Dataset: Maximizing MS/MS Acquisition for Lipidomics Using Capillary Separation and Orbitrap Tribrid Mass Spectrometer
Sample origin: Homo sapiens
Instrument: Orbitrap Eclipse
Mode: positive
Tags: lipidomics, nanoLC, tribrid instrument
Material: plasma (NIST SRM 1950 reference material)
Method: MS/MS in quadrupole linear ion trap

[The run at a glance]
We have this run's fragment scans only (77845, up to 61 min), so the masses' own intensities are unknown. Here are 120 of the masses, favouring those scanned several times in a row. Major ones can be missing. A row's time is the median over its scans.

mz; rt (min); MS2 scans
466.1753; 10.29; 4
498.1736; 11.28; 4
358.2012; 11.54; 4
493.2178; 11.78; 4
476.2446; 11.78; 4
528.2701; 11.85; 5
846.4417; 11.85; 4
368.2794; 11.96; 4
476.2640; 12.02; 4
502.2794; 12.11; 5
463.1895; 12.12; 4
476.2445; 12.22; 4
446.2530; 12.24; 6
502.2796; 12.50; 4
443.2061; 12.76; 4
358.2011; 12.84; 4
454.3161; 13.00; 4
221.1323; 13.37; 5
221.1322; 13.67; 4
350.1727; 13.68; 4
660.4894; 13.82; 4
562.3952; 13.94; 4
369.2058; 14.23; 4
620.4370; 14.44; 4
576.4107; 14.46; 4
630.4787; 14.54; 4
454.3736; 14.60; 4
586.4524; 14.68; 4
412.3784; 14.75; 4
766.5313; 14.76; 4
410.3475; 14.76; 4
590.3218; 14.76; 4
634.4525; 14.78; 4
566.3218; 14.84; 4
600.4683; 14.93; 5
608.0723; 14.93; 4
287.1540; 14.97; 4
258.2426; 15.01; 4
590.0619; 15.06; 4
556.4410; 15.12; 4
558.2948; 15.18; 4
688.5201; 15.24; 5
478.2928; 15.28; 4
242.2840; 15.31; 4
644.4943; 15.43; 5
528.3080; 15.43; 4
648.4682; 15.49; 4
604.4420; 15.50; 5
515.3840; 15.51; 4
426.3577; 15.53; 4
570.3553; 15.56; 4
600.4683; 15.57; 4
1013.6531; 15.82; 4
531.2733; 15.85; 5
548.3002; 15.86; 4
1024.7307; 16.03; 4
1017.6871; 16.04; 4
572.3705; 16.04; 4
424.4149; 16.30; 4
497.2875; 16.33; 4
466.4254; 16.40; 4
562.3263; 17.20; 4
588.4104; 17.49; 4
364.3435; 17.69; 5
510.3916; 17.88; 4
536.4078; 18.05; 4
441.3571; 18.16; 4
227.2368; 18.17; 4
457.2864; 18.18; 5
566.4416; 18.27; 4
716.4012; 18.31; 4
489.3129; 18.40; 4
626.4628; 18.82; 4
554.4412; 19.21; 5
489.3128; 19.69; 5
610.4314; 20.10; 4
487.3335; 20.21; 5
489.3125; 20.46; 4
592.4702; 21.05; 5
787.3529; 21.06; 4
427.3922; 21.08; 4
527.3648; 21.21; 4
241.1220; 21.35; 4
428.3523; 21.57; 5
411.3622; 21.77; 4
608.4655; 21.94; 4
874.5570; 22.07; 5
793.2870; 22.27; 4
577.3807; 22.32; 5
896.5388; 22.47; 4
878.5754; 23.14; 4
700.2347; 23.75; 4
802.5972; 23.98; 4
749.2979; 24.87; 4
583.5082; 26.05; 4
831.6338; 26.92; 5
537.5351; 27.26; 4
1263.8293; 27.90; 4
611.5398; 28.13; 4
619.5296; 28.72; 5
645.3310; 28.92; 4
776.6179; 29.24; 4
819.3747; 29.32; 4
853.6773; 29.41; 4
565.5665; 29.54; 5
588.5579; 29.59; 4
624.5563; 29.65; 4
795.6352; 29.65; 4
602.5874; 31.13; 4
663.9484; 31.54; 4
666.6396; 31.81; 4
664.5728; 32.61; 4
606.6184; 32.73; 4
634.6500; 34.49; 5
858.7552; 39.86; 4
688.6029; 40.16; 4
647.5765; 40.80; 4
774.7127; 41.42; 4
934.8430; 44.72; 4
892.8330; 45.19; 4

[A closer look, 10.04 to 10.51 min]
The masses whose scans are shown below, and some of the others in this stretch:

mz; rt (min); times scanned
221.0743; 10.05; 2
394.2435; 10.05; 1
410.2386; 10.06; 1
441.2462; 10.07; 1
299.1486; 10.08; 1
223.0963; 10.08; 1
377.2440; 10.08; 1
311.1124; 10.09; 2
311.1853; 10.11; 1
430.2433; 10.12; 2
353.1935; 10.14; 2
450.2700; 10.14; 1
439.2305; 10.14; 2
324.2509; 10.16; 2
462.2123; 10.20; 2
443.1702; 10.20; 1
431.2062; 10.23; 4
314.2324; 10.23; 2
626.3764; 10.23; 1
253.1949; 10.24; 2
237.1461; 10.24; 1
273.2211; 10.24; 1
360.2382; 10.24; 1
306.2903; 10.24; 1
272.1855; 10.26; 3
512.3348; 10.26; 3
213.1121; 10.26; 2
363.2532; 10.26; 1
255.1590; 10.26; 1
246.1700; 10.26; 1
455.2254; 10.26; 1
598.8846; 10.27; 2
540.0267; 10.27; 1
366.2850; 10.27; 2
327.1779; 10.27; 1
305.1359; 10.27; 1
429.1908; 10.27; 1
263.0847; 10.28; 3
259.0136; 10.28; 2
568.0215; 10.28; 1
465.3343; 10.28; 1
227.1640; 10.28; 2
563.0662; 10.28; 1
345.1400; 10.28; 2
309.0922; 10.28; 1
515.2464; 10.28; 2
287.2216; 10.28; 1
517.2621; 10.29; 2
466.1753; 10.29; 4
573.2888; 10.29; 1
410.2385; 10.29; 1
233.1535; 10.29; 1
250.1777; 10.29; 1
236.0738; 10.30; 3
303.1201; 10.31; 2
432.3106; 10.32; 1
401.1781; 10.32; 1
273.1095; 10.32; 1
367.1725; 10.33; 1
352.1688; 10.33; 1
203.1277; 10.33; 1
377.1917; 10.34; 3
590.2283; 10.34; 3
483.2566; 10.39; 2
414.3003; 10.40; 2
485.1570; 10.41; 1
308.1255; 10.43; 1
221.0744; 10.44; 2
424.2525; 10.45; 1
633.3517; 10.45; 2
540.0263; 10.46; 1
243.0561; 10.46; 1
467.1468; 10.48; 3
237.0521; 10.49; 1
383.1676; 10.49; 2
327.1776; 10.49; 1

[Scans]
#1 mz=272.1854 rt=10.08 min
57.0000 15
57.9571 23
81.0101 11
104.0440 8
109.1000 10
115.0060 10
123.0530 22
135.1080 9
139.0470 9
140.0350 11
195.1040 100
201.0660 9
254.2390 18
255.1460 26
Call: Best ion formula, uncertain: C14H26NO4+. Some main peaks are unassigned, so the spectrum may be mixed.

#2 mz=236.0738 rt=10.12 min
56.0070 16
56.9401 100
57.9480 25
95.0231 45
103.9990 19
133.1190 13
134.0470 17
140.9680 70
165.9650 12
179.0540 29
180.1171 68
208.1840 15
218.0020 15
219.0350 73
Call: Unknown.

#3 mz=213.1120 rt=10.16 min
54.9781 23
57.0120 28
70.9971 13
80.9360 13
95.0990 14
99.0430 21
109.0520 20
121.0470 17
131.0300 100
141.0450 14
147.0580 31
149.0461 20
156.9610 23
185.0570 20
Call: No confident match or formula.

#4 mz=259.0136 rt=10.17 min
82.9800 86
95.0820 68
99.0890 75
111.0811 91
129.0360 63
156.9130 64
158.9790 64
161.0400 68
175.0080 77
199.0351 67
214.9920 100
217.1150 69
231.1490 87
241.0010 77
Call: No confident match or formula.

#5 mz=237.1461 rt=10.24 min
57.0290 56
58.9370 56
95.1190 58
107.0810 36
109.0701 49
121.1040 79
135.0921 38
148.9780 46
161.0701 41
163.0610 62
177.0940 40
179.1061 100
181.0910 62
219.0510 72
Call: No confident match or formula.

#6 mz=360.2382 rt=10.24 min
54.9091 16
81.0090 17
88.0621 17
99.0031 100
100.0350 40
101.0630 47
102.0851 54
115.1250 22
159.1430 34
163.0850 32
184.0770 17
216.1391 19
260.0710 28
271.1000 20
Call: Unassigned.

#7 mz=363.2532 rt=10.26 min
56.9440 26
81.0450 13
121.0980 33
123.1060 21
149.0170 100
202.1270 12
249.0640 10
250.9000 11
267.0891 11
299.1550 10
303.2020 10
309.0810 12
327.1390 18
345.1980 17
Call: Best ion formula, uncertain: C22H35O4+. Some main peaks are unassigned, so the spectrum may be mixed.

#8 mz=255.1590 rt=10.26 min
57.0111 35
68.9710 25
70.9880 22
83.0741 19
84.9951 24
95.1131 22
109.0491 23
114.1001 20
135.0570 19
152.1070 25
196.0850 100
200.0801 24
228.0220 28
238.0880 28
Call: Ion formula C14H23O4+; adduct and structure open. A better scan would help confirm this. Some main peaks are unassigned, so the spectrum may be mixed.

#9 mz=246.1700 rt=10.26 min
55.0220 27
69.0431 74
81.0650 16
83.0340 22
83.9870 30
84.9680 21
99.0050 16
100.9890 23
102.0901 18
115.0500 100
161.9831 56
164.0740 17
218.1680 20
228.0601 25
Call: Best ion formula, uncertain: C12H24NO4+. Some main peaks are unassigned, so the spectrum may be mixed.

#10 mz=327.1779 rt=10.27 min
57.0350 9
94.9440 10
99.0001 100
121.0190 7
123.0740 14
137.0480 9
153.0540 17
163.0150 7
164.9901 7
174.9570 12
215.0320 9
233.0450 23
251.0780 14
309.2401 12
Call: No annotation.

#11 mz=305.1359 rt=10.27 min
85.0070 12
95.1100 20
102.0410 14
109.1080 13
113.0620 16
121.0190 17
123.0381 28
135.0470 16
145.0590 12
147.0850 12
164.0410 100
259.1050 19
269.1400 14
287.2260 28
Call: Unassigned.

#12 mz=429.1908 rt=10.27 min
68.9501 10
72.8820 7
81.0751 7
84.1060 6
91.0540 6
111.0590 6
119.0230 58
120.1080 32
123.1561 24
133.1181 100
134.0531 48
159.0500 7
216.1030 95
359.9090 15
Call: Best ion formula, uncertain: C24H29O7+. Another ion of the same compound would help confirm this. Some main peaks are unassigned, so the spectrum may be mixed.

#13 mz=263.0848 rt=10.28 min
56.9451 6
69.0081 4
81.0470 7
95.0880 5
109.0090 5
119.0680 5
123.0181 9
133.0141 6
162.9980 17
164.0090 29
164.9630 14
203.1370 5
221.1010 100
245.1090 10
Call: Ion formula C13H15N2O2S+; adduct and structure open. A better scan would help confirm this. Some main peaks are unassigned, so the spectrum may be mixed.

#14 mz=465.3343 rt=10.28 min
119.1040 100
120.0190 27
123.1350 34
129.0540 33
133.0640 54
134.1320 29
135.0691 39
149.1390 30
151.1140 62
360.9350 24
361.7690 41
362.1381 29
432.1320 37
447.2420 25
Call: No annotation.

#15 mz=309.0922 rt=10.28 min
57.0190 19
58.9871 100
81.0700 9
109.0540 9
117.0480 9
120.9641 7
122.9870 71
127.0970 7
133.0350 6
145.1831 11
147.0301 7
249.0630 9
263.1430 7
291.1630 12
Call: Unknown.

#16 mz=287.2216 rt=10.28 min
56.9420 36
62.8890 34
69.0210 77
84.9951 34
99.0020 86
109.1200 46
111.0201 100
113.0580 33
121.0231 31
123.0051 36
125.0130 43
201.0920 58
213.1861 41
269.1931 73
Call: Best ion formula, uncertain: C16H31O4+. Some main peaks are unassigned, so the spectrum may be mixed.

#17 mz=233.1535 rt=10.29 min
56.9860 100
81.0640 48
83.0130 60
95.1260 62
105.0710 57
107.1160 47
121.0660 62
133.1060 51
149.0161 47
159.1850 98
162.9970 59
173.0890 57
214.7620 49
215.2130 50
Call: Best ion formula, uncertain: C15H21O2+.

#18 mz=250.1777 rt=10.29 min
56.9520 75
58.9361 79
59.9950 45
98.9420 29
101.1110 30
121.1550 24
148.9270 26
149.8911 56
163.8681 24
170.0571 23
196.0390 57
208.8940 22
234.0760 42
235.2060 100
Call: Best ion formula, uncertain: C13H25NNaO2+. Another ion of the same compound would help confirm this. Some main peaks are unassigned, so the spectrum may be mixed.

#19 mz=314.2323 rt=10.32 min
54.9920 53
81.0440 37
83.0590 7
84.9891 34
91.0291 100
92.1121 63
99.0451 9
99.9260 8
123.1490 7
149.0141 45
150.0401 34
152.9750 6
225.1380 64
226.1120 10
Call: No confident match or formula.

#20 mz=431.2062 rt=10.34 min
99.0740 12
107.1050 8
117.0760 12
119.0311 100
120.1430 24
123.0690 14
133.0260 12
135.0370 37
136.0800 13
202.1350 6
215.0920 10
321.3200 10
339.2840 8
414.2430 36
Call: Ion formula C24H31O7+; adduct and structure open. A better scan would help confirm this. Some main peaks are unassigned, so the spectrum may be mixed.

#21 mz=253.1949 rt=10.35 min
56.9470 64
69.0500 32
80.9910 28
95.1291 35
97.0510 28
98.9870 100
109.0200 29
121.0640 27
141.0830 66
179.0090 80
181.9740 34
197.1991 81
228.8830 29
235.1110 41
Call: Unassigned.

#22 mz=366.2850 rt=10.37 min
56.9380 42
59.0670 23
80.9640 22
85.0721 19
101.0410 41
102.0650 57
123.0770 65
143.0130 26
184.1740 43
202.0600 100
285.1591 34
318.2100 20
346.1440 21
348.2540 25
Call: No annotation.

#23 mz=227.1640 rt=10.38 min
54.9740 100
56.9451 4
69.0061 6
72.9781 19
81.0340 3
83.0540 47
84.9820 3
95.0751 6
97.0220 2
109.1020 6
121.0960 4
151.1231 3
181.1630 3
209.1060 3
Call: Best ion formula, uncertain: C13H23O3+. This spectrum alone may not be enough to confirm it. Some main peaks are unassigned, so the spectrum may be mixed.

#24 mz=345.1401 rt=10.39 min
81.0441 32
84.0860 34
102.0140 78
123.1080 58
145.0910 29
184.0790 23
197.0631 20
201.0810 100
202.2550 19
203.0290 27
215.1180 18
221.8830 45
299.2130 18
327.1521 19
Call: No confident match or formula.

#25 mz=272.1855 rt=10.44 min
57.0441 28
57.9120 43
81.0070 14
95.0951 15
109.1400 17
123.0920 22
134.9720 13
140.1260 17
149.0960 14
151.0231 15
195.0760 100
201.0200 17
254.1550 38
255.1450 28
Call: No annotation.

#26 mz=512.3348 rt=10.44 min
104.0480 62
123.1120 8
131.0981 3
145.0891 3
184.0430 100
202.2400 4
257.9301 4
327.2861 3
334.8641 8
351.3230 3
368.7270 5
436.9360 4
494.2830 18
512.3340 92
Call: Best ion formula, uncertain: C24H51NO8P+. Confidence 0.54.

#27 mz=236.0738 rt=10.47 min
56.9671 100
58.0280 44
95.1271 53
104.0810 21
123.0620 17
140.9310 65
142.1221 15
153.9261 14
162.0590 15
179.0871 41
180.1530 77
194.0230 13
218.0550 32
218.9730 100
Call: No annotation.

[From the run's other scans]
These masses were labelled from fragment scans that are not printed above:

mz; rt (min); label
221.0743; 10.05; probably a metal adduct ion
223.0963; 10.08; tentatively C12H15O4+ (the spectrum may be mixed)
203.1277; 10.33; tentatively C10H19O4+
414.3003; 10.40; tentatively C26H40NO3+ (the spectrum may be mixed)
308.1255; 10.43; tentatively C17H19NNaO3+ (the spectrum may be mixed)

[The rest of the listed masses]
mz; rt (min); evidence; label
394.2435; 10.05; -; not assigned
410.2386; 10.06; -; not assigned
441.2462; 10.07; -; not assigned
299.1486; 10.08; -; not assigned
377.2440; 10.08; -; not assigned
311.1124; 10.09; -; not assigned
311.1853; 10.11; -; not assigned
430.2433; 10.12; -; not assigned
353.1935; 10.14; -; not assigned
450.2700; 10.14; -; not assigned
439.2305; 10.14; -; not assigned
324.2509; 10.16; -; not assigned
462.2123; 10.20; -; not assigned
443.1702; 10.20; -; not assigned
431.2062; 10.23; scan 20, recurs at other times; probably C24H31O7+ (the spectrum may be mixed) (perhaps background, or a peak's tail)
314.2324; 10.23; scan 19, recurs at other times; not assigned (perhaps background, or a peak's tail)
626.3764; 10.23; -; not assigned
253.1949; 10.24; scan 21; not assigned
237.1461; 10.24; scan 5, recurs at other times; not assigned (perhaps background, or a peak's tail)
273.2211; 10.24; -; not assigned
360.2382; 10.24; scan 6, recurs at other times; not assigned (perhaps background, or a peak's tail)
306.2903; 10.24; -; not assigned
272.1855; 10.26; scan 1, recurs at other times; tentatively C14H26NO4+ (the spectrum may be mixed) (perhaps background, or a peak's tail)
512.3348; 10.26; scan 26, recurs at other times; tentatively C24H51NO8P+ (perhaps background, or a peak's tail)
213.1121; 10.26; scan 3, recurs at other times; not assigned (perhaps background, or a peak's tail)
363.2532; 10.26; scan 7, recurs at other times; tentatively C22H35O4+ (the spectrum may be mixed) (perhaps background, or a peak's tail)
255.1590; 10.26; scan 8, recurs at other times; probably C14H23O4+ (the spectrum may be mixed) (perhaps background, or a peak's tail)
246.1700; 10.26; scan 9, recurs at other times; tentatively C12H24NO4+ (the spectrum may be mixed) (perhaps background, or a peak's tail)
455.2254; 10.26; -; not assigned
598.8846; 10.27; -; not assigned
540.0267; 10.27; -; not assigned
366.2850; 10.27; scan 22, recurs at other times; not assigned (perhaps background, or a peak's tail)
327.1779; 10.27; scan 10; not assigned
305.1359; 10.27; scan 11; not assigned
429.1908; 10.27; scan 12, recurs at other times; tentatively C24H29O7+ (the spectrum may be mixed) (perhaps background, or a peak's tail)
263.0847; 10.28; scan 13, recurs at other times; probably C13H15N2O2S+ (the spectrum may be mixed) (perhaps background, or a peak's tail)
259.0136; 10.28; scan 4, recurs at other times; not assigned (perhaps background, or a peak's tail)
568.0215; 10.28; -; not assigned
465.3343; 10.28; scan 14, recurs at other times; not assigned (perhaps background, or a peak's tail)
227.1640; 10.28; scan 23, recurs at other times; tentatively C13H23O3+ (the spectrum may be mixed) (perhaps background, or a peak's tail)
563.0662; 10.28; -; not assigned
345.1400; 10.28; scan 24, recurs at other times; not assigned (perhaps background, or a peak's tail)
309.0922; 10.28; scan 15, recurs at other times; not assigned (perhaps background, or a peak's tail)
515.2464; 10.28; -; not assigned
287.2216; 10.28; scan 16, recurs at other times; tentatively C16H31O4+ (the spectrum may be mixed) (perhaps background, or a peak's tail)
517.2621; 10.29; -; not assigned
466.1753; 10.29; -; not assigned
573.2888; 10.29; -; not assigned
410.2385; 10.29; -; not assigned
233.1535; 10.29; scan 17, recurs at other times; tentatively C15H21O2+ (perhaps background, or a peak's tail)
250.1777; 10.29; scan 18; tentatively C13H25NNaO2+ (the spectrum may be mixed)
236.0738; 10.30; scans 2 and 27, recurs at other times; not assigned (perhaps background, or a peak's tail)
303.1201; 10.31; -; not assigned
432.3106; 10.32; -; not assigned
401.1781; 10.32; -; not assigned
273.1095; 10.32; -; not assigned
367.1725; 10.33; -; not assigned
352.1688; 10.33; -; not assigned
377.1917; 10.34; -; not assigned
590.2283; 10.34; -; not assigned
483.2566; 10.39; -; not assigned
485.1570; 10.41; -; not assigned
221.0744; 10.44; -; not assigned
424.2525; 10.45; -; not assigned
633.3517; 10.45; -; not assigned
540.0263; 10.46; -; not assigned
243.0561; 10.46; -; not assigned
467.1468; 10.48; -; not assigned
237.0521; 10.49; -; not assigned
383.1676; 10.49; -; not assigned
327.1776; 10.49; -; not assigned